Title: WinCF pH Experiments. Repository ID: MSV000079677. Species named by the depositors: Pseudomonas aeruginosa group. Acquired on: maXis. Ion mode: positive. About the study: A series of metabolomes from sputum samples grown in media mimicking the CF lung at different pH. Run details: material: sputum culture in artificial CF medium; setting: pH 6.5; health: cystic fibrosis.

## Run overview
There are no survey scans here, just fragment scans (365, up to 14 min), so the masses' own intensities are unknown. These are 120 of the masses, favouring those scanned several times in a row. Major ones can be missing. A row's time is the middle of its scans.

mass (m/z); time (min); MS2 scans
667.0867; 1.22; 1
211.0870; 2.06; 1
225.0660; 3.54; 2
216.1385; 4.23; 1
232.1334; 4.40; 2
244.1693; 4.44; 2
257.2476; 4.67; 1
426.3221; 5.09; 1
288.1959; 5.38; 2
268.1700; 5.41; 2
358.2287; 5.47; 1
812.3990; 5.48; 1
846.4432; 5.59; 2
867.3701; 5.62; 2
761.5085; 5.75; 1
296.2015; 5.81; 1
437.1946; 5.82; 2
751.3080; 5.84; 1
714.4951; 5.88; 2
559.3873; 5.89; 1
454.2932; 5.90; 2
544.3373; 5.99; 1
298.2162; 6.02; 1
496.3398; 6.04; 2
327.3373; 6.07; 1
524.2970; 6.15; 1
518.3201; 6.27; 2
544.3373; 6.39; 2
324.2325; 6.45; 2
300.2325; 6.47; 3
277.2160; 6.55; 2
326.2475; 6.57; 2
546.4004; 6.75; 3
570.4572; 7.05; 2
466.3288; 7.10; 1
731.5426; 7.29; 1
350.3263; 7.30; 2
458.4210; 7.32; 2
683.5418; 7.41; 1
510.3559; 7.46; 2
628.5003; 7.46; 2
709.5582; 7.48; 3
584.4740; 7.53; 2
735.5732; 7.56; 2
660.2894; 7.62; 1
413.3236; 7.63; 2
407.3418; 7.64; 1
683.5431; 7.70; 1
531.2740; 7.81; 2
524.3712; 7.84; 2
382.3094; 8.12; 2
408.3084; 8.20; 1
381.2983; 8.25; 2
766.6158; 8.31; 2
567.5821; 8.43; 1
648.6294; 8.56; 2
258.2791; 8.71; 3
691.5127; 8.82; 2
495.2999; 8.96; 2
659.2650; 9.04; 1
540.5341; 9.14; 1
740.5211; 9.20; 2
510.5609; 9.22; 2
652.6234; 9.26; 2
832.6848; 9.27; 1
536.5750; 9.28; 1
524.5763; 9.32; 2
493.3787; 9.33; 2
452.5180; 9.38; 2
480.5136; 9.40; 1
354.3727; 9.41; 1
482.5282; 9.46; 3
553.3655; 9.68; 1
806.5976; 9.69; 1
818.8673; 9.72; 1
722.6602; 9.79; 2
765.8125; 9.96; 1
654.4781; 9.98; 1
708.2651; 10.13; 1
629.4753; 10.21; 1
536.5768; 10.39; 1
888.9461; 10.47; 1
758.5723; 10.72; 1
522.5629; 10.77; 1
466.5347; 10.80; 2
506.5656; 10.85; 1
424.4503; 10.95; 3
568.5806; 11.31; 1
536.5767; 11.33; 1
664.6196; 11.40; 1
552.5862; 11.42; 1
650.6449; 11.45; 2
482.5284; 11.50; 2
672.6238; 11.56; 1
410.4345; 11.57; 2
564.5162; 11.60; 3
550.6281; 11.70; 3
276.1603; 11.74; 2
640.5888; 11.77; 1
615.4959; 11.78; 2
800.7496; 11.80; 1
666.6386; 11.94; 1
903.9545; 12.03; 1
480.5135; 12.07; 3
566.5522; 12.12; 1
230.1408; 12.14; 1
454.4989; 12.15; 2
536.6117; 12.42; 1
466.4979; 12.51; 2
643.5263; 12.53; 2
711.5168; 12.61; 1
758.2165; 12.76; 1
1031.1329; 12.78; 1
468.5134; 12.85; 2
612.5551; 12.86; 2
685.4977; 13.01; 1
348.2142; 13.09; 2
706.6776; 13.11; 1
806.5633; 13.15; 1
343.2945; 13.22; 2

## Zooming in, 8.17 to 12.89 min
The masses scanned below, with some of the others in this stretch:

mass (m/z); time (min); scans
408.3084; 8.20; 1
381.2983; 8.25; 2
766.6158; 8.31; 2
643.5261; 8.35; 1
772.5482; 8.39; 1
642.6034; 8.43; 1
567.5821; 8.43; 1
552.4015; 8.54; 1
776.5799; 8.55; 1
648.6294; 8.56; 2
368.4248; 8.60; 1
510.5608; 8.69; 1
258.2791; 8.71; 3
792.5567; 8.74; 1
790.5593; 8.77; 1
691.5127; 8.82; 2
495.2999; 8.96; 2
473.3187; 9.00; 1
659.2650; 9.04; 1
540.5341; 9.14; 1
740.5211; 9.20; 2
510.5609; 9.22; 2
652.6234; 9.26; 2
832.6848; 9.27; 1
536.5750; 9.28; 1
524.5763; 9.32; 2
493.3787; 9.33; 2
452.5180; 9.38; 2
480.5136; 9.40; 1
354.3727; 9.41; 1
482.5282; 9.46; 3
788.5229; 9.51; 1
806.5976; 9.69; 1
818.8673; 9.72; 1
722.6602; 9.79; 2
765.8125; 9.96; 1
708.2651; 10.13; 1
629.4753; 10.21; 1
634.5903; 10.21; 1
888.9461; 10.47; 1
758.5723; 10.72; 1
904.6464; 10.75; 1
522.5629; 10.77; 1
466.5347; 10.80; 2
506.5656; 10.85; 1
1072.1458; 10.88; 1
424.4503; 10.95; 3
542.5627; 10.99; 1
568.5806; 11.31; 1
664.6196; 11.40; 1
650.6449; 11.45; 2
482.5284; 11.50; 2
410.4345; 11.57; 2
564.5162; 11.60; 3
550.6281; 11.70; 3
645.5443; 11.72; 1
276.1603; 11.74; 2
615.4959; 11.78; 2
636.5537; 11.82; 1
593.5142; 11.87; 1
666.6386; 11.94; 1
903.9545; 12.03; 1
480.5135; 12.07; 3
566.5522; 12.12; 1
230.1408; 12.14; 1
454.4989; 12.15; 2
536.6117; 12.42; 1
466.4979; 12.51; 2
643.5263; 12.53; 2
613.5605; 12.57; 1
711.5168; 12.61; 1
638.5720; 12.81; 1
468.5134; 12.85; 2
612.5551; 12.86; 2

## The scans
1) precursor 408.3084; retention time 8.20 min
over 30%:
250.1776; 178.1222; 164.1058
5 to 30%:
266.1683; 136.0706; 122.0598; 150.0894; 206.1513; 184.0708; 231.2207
Unknown.

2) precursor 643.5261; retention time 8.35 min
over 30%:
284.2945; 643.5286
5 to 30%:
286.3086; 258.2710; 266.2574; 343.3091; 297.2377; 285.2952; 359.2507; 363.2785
Not annotated.

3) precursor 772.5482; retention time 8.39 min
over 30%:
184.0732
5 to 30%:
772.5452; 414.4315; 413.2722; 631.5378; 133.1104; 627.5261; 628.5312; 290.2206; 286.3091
Likely the lipid PC 34:3;O (C42H78NO9P, [M+H]+).
Fragment ions: 184.0732 C5H15NO4P+ | 286.3091 C18H40NO+ | 414.4315 C26H56NO2+ | 628.5312 C40H70NO4+ | 772.5452 precursor

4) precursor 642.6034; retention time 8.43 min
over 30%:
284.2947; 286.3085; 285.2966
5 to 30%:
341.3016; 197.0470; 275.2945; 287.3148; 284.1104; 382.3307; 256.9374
Ion formula probably C39H80NO5+.
Fragment ions: 284.2947 C18H38NO+ | 286.3085 C18H40NO+

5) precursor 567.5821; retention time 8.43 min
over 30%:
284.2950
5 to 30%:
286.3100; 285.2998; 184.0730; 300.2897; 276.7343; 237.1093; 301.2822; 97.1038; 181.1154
The ion at 284.2950 would be the monomer if this is a proton-bound dimer. Tentative formulas, best first: C36H75N2O2+, score 0.39.

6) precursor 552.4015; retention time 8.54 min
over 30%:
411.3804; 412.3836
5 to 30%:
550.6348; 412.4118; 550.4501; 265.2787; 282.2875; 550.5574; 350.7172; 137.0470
Ion formula probably C28H59NO7P+.

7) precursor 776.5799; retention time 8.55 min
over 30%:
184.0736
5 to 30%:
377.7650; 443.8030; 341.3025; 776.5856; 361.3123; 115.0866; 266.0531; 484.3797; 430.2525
Ion formula probably C42H83NO9P+. Class: Glycerophospholipids.
Fragment ions: 184.0736 C5H15NO4P+ | 341.3025 C21H41O3+ | 776.5856 precursor

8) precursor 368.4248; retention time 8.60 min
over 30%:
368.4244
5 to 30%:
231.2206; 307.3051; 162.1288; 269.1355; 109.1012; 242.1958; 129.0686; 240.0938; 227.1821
Ion formula probably C25H54N+. Much of the strong signal is not assigned to this ion.

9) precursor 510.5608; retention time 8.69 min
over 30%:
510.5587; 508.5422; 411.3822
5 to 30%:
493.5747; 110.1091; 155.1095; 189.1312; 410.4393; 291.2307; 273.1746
Ion formula probably C34H72NO+. Much of the strong signal is not assigned to this ion.

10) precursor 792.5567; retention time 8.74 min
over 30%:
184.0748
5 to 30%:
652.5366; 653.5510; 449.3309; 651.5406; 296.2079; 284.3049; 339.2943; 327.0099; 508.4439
Ion formula probably C45H79NO8P+. Class: Glycerophospholipids.
Fragment ions: 184.0748 C12H10NO+ | 449.3309 C30H43NO2+• | 653.5510 C43H73O4+

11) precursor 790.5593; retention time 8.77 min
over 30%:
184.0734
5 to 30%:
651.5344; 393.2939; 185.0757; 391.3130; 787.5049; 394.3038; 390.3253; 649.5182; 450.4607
Tentatively the lipid PC 34:2;O2 (C42H81NO10P, [M]+).
Fragment ions: 184.0734 C5H15NO4P+ | 649.5182 C36H74O7P+

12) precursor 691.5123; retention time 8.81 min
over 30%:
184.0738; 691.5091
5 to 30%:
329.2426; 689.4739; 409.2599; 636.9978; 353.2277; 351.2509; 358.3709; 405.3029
No annotation.

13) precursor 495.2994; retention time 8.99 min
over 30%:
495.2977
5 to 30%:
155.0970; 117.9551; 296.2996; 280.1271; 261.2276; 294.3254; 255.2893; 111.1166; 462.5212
Ion formula C29H45NaO3P+; adduct and structure open. Another ion of the same compound would help confirm this.

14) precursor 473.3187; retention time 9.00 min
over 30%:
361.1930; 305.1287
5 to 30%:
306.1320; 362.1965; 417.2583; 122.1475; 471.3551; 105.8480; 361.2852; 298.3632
C29H46O3P+; most likely C29H45O3P as [M+H]+. No structure assigned. Class: Benzene and substituted derivatives. This scan alone may not settle the call.
Fragment ions: 305.1287 C17H22O3P+ | 361.1930 C21H30O3P+
Structure candidates for C29H45O3P [M+H]+, most likely first: bis(2,4-ditert-butylphenyl) methyl phosphite, COP(Oc1ccc(C(C)(C)C)cc1C(C)(C)C)Oc1ccc(C(C)(C)C)cc1C(C)(C)C 0.19 | CC(C)(C)c1ccc(OP(C)(=O)Oc2ccc(C(C)(C)C)cc2C(C)(C)C)c(C(C)(C)C)c1 0.10 | other 0.71

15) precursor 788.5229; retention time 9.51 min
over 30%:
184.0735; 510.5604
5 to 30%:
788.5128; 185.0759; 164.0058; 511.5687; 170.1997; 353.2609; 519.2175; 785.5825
Ion formula probably C45H75NO8P+. Class: Glycerophospholipids.
Fragment ions: 184.0735 C5H15NO4P+ | 788.5128 precursor

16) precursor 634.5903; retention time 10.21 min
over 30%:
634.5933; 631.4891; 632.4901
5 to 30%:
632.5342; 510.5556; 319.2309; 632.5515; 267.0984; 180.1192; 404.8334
No confident match or formula.

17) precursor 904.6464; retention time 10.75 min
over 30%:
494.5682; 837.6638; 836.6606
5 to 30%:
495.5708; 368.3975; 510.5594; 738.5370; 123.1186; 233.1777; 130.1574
Unknown.

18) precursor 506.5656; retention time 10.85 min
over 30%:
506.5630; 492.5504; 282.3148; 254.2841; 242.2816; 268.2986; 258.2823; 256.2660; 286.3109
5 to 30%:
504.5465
Ion formula probably C35H72N+.

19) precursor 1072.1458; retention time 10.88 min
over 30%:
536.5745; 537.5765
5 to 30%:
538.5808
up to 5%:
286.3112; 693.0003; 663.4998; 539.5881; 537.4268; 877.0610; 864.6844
Ion formula probably C72H147N2O2+. Another ion of the same compound would help confirm this. Much of the strong signal is not assigned to this ion.

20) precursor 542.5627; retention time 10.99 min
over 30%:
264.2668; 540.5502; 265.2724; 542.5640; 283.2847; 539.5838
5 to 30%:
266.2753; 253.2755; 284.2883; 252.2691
Not annotated.

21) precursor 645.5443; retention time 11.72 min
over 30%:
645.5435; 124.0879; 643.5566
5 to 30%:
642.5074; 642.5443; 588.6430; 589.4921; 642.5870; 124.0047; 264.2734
Ion formula C39H74NaO5+; adduct and structure open. Another ion of the same compound would help confirm this. Much of the strong signal is not assigned to this ion.

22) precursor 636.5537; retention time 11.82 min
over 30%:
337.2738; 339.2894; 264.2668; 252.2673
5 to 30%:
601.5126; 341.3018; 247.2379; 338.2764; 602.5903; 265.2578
Ion formula C39H74NO5+; adduct and structure open. Class: Glycerolipids.
Fragment ions: 252.2673 C17H34N+ | 264.2668 C18H34N+ | 337.2738 C21H37O3+ | 339.2894 C21H39O3+

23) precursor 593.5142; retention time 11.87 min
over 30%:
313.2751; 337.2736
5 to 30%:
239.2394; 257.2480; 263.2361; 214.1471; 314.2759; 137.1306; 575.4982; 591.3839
Ion formula probably C37H69O5+.

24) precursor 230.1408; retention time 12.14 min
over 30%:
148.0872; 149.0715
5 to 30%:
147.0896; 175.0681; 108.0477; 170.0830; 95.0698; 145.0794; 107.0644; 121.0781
Ion formula probably C12H16N5+. This spectrum alone may not be enough to confirm it. Much of the strong signal is not assigned to this ion.

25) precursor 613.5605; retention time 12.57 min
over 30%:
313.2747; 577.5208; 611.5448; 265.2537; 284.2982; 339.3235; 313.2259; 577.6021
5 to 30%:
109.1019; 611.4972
Low-mass fragments fit 109.1019 C8H13+.

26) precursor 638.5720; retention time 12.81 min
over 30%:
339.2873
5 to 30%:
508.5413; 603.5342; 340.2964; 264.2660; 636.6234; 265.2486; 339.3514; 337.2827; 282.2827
Lipid: DG 18:1_18:1 (C39H72O5, [M+NH4]+). Chain lengths come from the fragments; sn-positions and double-bond positions are open.
Fragment ions: 339.2873 C21H39O3+ | 508.5413 C34H70NO+ | 603.5342 C39H71O4+ (loss of H2O + NH3)

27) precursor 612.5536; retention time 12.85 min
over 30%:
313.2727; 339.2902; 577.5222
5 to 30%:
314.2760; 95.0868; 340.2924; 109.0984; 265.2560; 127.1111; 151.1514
[M+NH4]+ of DG 16:0_18:1, C37H70O5 (rule-based lipid annotation). Chain lengths come from the fragments; sn-positions and double-bond positions are open.
Fragment ions: 127.1111 C8H15O+ | 313.2727 C19H37O3+ | 339.2902 C21H39O3+ | 577.5222 C37H69O4+ (loss of H2O + NH3)

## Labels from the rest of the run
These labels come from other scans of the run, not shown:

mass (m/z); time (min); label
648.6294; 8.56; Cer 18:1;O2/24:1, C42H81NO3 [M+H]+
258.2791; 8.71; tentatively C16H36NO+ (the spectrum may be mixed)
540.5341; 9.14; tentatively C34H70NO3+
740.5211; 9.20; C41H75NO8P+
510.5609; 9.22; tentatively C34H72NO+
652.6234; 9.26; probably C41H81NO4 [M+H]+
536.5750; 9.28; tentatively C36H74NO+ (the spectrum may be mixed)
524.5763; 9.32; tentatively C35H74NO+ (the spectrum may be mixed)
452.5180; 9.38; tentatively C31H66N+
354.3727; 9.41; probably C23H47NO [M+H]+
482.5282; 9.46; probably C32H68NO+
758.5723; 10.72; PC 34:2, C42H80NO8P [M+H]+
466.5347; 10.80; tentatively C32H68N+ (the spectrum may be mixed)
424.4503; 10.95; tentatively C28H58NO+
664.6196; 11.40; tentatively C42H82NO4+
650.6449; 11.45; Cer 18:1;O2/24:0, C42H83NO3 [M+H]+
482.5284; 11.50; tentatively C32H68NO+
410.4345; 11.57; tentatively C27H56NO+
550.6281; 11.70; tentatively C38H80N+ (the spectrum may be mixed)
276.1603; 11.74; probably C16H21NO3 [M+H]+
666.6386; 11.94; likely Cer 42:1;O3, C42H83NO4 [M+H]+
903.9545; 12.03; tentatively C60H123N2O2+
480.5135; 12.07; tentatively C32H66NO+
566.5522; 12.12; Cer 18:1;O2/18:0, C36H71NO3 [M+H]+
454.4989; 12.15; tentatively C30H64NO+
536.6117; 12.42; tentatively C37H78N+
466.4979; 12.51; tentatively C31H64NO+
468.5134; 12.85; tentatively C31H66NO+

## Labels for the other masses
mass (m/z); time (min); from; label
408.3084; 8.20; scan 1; unknown
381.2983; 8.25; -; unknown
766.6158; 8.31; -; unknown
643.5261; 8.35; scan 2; unknown
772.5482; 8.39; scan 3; likely PC 34:3;O, C42H78NO9P [M+H]+
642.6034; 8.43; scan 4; tentatively C39H80NO5+
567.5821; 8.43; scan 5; unknown
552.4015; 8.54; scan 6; tentatively C28H59NO7P+
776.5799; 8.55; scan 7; tentatively C42H83NO9P+
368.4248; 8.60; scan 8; tentatively C25H54N+ (the spectrum may be mixed)
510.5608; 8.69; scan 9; tentatively C34H72NO+ (the spectrum may be mixed)
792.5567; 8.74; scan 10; tentatively C45H79NO8P+
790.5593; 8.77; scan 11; tentatively PC 34:2;O2, C42H81NO10P [M]+
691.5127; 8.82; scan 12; unknown
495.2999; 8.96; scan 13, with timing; probably [M+Na]+ of the molecule that gives 473.3187 (C29H45O3P)
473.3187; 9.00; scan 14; probably C29H45O3P [M+H]+
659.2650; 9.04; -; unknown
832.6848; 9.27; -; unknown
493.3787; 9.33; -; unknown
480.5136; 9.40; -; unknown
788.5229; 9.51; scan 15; tentatively C45H75NO8P+
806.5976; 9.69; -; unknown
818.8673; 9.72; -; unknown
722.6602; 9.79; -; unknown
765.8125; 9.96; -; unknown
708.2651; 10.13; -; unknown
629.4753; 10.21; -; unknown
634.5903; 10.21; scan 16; unknown
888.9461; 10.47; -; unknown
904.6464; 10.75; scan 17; unknown
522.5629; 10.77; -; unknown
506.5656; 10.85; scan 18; tentatively C35H72N+
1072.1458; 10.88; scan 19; tentatively C72H147N2O2+ (the spectrum may be mixed)
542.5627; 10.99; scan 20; unknown
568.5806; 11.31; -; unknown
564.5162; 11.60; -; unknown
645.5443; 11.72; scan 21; probably C39H74NaO5+ (the spectrum may be mixed)
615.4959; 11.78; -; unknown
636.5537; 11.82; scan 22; C39H74NO5+
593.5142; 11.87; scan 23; tentatively C37H69O5+
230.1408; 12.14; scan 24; tentatively C12H16N5+ (the spectrum may be mixed)
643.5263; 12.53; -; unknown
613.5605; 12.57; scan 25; unknown
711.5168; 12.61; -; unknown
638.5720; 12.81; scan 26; DG 18:1_18:1, C39H72O5 [M+NH4]+
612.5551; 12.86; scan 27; DG 16:0_18:1, C37H70O5 [M+NH4]+

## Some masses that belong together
- At 9.00 min, 2 masses probably come from one molecule, C29H45O3P: 473.3187 [M+H]+ and 495.2999 [M+Na]+.